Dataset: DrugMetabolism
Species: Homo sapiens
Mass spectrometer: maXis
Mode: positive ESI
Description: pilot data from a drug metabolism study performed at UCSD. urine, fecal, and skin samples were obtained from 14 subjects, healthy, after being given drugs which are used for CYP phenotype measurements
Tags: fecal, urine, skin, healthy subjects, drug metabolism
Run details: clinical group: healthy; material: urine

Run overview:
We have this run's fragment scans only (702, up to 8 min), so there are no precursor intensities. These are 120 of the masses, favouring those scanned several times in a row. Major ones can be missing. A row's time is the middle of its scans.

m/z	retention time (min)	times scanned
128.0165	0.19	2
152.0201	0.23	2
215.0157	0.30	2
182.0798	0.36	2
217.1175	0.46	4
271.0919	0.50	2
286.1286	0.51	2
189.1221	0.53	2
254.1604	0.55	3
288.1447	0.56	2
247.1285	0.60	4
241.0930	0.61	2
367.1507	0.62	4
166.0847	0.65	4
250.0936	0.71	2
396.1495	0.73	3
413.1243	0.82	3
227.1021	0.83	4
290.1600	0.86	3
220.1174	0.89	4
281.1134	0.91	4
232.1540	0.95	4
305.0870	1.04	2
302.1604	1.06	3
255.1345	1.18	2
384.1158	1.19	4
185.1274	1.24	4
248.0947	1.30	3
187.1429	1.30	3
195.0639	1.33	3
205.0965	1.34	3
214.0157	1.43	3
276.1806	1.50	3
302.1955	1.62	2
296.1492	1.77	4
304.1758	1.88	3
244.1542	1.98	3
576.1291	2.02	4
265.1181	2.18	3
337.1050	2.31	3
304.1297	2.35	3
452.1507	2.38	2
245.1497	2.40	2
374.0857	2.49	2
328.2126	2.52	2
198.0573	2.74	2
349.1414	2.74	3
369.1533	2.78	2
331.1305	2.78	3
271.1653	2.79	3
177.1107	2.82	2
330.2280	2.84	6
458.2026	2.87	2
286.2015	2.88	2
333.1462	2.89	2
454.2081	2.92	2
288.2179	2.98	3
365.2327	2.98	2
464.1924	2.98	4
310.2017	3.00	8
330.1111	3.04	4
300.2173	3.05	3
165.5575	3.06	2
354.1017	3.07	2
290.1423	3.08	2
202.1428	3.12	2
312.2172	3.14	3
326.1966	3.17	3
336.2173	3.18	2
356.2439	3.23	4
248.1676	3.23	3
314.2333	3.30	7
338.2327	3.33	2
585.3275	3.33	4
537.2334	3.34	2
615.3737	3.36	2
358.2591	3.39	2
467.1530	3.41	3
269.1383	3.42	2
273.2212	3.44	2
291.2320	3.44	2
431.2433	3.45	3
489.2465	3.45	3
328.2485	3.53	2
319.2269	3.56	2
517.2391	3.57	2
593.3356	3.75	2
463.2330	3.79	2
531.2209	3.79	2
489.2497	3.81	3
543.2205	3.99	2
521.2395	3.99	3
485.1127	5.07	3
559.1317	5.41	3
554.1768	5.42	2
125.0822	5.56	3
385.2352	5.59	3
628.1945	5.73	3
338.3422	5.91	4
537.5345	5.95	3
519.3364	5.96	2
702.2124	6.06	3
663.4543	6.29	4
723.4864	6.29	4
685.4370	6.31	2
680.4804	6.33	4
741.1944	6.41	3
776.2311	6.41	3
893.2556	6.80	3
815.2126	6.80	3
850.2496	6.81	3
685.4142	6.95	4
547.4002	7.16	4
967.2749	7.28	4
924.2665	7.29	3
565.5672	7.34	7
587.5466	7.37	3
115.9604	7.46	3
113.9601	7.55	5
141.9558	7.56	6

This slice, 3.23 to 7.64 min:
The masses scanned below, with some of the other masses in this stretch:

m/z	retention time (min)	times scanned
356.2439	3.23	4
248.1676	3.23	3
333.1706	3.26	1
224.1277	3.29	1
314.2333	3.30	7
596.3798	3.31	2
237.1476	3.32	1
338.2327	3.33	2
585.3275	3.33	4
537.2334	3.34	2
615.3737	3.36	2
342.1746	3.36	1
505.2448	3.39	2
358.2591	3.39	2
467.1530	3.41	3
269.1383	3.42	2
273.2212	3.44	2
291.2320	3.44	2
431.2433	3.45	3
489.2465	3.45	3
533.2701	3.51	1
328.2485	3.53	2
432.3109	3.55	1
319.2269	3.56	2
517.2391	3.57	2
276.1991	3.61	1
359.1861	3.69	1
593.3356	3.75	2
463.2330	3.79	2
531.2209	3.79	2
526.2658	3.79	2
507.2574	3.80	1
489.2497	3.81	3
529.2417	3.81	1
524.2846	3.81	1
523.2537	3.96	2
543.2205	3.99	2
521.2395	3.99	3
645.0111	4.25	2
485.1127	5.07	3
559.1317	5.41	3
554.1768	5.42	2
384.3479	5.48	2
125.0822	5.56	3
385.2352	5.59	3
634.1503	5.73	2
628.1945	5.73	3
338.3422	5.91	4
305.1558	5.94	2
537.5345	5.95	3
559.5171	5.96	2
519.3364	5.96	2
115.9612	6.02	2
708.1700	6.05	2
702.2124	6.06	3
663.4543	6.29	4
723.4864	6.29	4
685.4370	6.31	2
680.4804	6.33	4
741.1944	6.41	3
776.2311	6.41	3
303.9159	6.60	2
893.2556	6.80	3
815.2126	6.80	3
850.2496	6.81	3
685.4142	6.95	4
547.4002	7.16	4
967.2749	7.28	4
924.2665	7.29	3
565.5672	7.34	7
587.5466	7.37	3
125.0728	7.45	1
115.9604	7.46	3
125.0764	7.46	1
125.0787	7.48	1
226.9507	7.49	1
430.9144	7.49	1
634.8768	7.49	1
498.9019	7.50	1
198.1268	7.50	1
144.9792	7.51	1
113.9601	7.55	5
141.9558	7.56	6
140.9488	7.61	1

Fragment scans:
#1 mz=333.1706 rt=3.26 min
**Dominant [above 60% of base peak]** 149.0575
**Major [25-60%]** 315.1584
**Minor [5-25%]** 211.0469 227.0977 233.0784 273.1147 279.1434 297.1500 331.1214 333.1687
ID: Ion formula probably C19H25O5+. Confidence 0.53.
Annotated peaks: 333.1687: C19H25O5+ (precursor); 315.1584: C19H23O4+; 297.1500: C19H21O3+; 233.0784: C13H13O4+; 149.0575: C9H9O2+

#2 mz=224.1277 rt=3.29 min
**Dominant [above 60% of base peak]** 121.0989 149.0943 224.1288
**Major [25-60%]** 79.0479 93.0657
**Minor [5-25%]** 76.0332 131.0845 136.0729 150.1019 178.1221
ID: Ion formula C12H18NO3+; adduct and structure open.

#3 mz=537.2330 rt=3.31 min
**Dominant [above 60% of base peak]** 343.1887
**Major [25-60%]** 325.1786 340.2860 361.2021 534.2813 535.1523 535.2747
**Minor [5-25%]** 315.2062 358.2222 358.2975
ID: Mass differences fit C6H8O6 to 361.2021. Formula: undetermined. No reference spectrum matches.

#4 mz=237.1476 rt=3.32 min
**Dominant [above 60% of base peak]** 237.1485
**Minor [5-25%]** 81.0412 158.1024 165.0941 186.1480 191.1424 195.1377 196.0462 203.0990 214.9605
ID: Ion formula C14H21O3+; adduct and structure open. A better scan would help confirm this.

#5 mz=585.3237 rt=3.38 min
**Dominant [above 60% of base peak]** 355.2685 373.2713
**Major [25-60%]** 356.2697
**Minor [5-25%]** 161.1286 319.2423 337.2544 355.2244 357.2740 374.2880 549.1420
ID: Ion formula probably C30H49O11+.

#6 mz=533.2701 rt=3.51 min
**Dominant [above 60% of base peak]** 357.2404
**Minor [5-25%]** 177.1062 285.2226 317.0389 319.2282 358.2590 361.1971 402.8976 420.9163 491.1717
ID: Ion formula probably C27H42NaO9+. A better scan would help confirm this. Confidence 0.87.
Annotated peaks: 319.2282: C20H31O3+; 285.2226: C20H29O+

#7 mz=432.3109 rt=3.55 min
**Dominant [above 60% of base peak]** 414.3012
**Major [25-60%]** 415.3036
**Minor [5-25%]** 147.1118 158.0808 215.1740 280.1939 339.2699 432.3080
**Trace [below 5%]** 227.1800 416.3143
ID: Ion formula C26H42NO4+; adduct and structure open. Confidence 0.99.
Annotated peaks: 432.3080: C26H42NO4+ (precursor); 414.3012: C26H40NO3+; 339.2699: C24H35O+; 227.1800: C17H23+; 158.0808: C7H12NO3+

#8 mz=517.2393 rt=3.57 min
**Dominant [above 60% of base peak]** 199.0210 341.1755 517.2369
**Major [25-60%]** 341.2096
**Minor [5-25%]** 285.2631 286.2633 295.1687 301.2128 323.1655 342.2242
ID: Ion formula probably C26H38NaO9+. A better scan would help confirm this. Confidence 0.77.
Annotated peaks: 517.2369: C26H38NaO9+ (precursor); 323.1655: C14H27O8+

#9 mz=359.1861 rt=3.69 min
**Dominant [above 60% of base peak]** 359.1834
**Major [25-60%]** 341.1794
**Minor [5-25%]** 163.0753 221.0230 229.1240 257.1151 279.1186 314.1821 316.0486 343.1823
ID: Ion formula C21H27O5+; adduct and structure open. A better scan would help confirm this.

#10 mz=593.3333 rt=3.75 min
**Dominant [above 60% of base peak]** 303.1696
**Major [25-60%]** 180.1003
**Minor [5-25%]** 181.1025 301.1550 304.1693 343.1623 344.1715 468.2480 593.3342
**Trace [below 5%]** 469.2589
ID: Likely formula C33H44N4O6 ([M+H]+, ion C33H45N4O6+). Confidence 0.96. Class: Tetrapyrroles and derivatives.
Annotated peaks: 593.3342: C33H45N4O6+ (precursor); 469.2589: C28H37O6+; 304.1693: C21H22NO+; 303.1696: C17H23N2O3+; 180.1003: C10H14NO2+
Chance of each structure for C33H44N4O6 [M+H]+: Urobilinogen, CCC1=C(C)C(Cc2[nH]c(Cc3[nH]c(CC4NC(=O)C(C)=C4CC)c(C)c3CCC(=O)O)c(CCC(=O)O)c2C)NC1=O (47%); CCC1=C(C)C(Cc2[nH]c(Cc3[nH]c(CC4NC(=O)C(CC)=C4C)c(C)c3CCC(=O)O)c(CCC(=O)O)c2C)NC1=O (14%); something else (39%)

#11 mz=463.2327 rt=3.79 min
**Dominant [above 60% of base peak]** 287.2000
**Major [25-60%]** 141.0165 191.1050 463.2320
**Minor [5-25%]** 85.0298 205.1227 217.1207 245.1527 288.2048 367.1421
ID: Ion formula C25H35O8+; adduct and structure open. Confidence 0.97.
Annotated peaks: 463.2320: C25H35O8+ (precursor); 287.2000: C19H27O2+; 245.1527: C16H21O2+; 217.1207: C14H17O2+; 205.1227: C13H17O2+; 191.1050: C12H15O2+; 141.0165: C6H5O4+

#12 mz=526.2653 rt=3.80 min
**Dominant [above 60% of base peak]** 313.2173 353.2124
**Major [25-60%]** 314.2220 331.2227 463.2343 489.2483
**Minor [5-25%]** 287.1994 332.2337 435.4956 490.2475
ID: Likely formula C26H36O10 ([M+NH4]+, ion C26H40NO10+). A better scan would help confirm this. Confidence 0.86.
Annotated peaks: 463.2343: C25H35O8+; 332.2337: C24H30N+; 331.2227: C21H31O3+; 313.2173: C21H29O2+; 287.1994: C19H27O2+

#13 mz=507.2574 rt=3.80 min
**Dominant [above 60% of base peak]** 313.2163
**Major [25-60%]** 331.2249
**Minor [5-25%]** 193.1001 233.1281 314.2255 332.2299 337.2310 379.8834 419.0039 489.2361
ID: Ion formula probably C27H39O9+. This ion alone may not settle the call. Confidence 0.72.
Annotated peaks: 331.2249: C21H31O3+; 313.2163: C21H29O2+; 193.1001: C15H13+

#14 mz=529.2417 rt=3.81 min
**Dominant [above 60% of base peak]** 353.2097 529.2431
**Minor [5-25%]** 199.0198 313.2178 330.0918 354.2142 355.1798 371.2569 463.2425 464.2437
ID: Likely formula C27H38O9 ([M+Na]+, ion C27H38NaO9+). Confidence 0.87.
Annotated peaks: 529.2431: C27H38NaO9+ (precursor); 313.2178: C21H29O2+; 199.0198: C6H8NaO6+
Chance of each structure for C27H38O9 [M+Na]+: 11-Hydroxyprogesterone 11-glucuronide, CC(=O)C1CCC2C3CCC4=CC(=O)CCC4(C)C3C(OC3OC(C(=O)O)C(O)C(O)C3O)CC12C (17%); something else (83%)

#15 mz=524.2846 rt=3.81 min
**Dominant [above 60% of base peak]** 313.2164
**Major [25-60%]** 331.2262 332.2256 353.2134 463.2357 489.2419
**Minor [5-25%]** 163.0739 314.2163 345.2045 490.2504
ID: Comes out with scan 14, and together they fit one molecule, C27H38O9, as [M+Na]+ there and [M+NH4]+ here. The ion is then C27H42NO9+.
Annotated peaks: 489.2419: C27H37O8+; 353.2134: C16H33O8+; 345.2045: C21H29O4+; 331.2262: C21H31O3+; 313.2164: C21H29O2+; 163.0739: C10H11O2+

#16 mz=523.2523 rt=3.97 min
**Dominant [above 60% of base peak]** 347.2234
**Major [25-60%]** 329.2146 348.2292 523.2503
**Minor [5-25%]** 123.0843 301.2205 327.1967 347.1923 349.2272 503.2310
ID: Ion formula probably C27H39O10+. Confidence 0.76.
Annotated peaks: 523.2503: C27H39O10+ (precursor); 347.2234: C21H31O4+

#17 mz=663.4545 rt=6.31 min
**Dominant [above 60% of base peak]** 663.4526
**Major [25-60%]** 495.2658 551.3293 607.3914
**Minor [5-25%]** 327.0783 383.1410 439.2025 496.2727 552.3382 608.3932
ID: C42H63O4P, seen as [M+H]+. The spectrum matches Tris(2,4-di-tert-butylphenyl)phosphate, CC(C)(C)c1ccc(OP(=O)(Oc2ccc(C(C)(C)C)cc2C(C)(C)C)Oc2ccc(C(C)(C)C)cc2C(C)(C)C)c(C(C)(C)C)c1 (MSI level 2). Class: Organic acids and derivatives / Organic phosphoric acids and derivatives.
Annotated peaks: 663.4526: C42H64O4P+ (precursor); 607.3914: C38H56O4P+; 551.3293: C34H48O4P+; 495.2658: C30H40O4P+; 439.2025: C26H32O4P+; 383.1410: C22H24O4P+

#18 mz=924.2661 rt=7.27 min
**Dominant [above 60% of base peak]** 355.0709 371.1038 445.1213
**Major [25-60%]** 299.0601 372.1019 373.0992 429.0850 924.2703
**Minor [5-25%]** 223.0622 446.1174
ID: Likely siloxane background ion. A better scan would help confirm this. Confidence 0.93.

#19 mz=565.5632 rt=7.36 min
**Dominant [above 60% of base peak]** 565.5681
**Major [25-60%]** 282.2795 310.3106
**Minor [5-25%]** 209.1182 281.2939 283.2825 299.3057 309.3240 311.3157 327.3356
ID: [M+H]+ of C36H72N2O2; probably N-[2-(hexadecanoylamino)ethyl]octadecanamide, CCCCCCCCCCCCCCCCCC(=O)NCCNC(=O)CCCCCCCCCCCCCCC or a near isomer. Confidence 0.71.
Annotated peaks: 565.5681: C36H73N2O2+ (precursor); 327.3356: C20H43N2O+; 310.3106: C20H40NO+; 309.3240: C20H41N2+; 299.3057: C18H39N2O+; 282.2795: C18H36NO+; 281.2939: C18H37N2+

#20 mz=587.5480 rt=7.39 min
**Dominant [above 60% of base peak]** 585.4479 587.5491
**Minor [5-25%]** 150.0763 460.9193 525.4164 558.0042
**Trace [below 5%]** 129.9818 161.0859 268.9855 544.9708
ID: Appears at about the same time as scan 19, and together they fit one molecule, C36H72N2O2, as [M+H]+ there and [M+Na]+ here. The ion is then C36H72N2NaO2+.

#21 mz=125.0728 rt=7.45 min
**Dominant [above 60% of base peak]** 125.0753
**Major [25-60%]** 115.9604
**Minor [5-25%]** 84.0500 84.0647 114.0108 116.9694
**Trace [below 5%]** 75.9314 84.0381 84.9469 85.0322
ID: Likely inorganic or metal-containing ion. A better scan would help confirm this. Confidence 0.75.

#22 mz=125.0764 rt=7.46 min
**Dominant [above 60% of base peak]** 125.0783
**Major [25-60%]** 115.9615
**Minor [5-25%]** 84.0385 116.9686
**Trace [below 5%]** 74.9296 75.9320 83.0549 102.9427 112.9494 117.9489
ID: Likely inorganic or metal-containing ion. Confidence 0.80.

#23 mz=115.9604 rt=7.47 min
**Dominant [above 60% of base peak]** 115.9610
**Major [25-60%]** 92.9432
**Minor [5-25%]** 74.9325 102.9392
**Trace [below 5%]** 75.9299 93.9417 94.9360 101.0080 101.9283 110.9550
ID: Likely inorganic or metal-containing ion. Confidence 0.80.

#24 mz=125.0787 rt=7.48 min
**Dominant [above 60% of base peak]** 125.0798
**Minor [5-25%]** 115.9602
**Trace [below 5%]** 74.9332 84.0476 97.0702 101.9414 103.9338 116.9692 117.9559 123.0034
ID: Likely inorganic or metal-containing ion. Confidence 0.80.

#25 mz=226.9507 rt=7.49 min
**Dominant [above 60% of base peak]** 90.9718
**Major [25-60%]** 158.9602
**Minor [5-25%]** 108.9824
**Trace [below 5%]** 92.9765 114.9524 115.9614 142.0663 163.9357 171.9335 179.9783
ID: Likely salt cluster ion. A better scan would help confirm this. Confidence 0.95.

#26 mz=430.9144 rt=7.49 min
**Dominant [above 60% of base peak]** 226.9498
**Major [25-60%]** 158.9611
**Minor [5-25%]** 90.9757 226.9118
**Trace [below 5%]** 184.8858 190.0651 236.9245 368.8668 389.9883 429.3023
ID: Likely salt cluster ion. Confidence 0.80.

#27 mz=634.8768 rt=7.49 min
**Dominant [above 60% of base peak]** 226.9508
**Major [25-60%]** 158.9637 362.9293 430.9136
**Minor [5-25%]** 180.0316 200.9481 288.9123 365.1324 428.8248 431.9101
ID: Likely salt cluster ion. Confidence 0.80.

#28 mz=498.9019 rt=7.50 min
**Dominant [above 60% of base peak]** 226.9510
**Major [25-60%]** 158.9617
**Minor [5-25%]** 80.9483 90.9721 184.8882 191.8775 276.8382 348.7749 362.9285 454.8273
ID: Likely salt cluster ion. Confidence 0.80.

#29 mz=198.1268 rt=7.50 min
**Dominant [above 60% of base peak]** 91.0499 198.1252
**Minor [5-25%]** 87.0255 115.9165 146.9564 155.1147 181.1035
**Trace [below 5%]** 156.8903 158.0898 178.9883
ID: Ion formula C14H16N+; adduct and structure open. A better scan would help confirm this.

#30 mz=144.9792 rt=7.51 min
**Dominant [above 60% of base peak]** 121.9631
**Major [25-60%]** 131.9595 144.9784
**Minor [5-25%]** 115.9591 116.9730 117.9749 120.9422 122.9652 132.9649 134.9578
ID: Likely inorganic or metal-containing ion. A better scan would help confirm this. Confidence 0.78.

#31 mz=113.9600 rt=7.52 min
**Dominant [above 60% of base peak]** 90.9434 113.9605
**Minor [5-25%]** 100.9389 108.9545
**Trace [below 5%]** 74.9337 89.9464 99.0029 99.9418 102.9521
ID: Likely inorganic or metal-containing ion. A better scan would help confirm this. Confidence 0.78.

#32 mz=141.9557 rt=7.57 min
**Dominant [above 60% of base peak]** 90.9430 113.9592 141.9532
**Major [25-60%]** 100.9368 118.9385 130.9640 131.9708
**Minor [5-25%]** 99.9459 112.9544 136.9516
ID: Likely inorganic or metal-containing ion. Confidence 0.80.

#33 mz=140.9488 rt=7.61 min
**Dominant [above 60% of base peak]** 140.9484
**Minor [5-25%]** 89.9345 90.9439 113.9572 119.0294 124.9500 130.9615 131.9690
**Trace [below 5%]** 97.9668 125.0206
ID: Likely inorganic or metal-containing ion. A better scan would help confirm this. Confidence 0.78.

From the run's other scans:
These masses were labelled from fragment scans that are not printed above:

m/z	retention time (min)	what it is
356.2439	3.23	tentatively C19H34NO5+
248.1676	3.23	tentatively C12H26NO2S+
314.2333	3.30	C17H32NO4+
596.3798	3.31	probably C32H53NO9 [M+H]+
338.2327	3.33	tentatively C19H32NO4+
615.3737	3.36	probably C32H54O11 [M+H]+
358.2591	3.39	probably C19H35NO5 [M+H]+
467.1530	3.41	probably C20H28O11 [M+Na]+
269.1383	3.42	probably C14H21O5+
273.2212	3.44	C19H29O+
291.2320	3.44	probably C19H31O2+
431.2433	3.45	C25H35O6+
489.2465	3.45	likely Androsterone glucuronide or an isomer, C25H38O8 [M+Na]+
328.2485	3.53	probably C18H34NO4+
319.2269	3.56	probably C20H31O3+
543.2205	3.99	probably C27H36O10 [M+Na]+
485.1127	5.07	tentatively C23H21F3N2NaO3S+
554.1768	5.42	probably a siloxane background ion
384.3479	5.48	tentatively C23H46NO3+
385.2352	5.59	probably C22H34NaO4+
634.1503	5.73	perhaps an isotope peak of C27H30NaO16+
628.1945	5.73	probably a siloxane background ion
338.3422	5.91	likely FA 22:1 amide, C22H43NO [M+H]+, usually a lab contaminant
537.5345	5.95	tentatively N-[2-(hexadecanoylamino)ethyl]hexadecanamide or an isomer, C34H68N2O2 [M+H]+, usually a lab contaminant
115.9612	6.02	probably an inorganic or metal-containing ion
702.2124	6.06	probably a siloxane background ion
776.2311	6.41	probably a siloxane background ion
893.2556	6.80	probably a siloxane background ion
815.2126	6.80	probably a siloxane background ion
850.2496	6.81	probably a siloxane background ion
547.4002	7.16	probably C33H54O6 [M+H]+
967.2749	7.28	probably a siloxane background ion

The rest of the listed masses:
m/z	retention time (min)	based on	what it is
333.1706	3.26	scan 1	tentatively C19H25O5+
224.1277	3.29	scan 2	probably C12H18NO3+
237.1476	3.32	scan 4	probably C14H21O3+
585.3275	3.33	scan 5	tentatively C30H49O11+
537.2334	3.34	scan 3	unknown
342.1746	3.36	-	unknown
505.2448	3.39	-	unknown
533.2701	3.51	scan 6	tentatively C27H42NaO9+
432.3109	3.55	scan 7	C26H42NO4+
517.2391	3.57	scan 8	tentatively C26H38NaO9+
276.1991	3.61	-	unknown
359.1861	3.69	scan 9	probably C21H27O5+
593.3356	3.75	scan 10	probably C33H44N4O6 [M+H]+
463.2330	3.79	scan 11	C25H35O8+
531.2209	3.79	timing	probably [M+Na]+ of the molecule that gives 526.2658 (C26H36O10)
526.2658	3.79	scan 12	probably C26H36O10 [M+NH4]+
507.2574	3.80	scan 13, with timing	probably [M+H]+ of the molecule that gives 524.2846 (C27H38O9)
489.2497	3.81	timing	probably [M+H-H2O]+ of the molecule that gives 524.2846 (C27H38O9)
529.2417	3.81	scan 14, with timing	probably [M+Na]+ of the molecule that gives 524.2846 (C27H38O9)
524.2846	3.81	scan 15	probably C27H38O9 [M+NH4]+
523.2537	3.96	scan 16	tentatively C27H39O10+
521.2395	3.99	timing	probably [M+H]+ of the molecule that gives 543.2205 (C27H36O10)
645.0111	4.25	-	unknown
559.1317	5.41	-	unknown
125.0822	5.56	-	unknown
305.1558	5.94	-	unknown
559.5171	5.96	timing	probably [M+Na]+ of the molecule that gives 537.5345 (tentatively N-[2-(hexadecanoylamino)ethyl]hexadecanamide or an isomer), usually a lab contaminant
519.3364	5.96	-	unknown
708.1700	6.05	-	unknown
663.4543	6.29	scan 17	putatively Tris(2,4-di-tert-butylphenyl)phosphate, C42H63O4P [M+H]+, usually a lab contaminant
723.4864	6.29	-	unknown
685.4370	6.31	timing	probably [M+Na]+ of the molecule that gives 663.4543 (putatively Tris(2,4-di-tert-butylphenyl)phosphate), usually a lab contaminant
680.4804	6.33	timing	probably [M+NH4]+ of the molecule that gives 663.4543 (putatively Tris(2,4-di-tert-butylphenyl)phosphate), usually a lab contaminant
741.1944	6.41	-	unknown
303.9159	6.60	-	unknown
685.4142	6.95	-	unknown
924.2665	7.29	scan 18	probably a siloxane background ion
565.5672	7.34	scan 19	likely N-[2-(hexadecanoylamino)ethyl]octadecanamide or an isomer, C36H72N2O2 [M+H]+, usually a lab contaminant
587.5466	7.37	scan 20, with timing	probably [M+Na]+ of the molecule that gives 565.5672 (likely N-[2-(hexadecanoylamino)ethyl]octadecanamide or an isomer), usually a lab contaminant
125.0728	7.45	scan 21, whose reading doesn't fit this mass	unknown
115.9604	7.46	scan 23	probably an inorganic or metal-containing ion
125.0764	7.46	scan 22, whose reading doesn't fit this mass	unknown
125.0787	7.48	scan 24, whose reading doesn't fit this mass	unknown
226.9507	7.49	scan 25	probably a salt cluster ion
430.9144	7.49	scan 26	probably a salt cluster ion
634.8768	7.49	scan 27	probably a salt cluster ion
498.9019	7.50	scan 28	probably a salt cluster ion
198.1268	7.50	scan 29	probably C14H16N+
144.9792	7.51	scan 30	probably an inorganic or metal-containing ion
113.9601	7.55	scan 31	probably an inorganic or metal-containing ion
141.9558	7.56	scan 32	probably an inorganic or metal-containing ion
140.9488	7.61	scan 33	probably an inorganic or metal-containing ion

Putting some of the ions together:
- At 3.79 min, 2 masses probably come from one molecule, C26H36O10: 526.2658 [M+NH4]+ and 531.2209 [M+Na]+.
- At 3.81 min, 4 masses probably come from one molecule, C27H38O9: 524.2846 [M+NH4]+, 507.2574 [M+H]+, 529.2417 [M+Na]+ and 489.2497 [M+H-H2O]+.
- At 3.99 min, 2 masses probably come from one molecule, C27H36O10: 543.2205 [M+Na]+ and 521.2395 [M+H]+.
- At 5.95 min, 2 masses probably come from one molecule, tentatively N-[2-(hexadecanoylamino)ethyl]hexadecanamide or an isomer (C34H68N2O2), usually a lab contaminant: 537.5345 [M+H]+ and 559.5171 [M+Na]+.
- At 6.29 min, 3 masses probably come from one molecule, putatively Tris(2,4-di-tert-butylphenyl)phosphate (C42H63O4P), usually a lab contaminant: 663.4543 [M+H]+, 685.4370 [M+Na]+ and 680.4804 [M+NH4]+.
- At 7.34 min, 2 masses probably come from one molecule, likely N-[2-(hexadecanoylamino)ethyl]octadecanamide or an isomer (C36H72N2O2), usually a lab contaminant: 565.5672 [M+H]+ and 587.5466 [M+Na]+.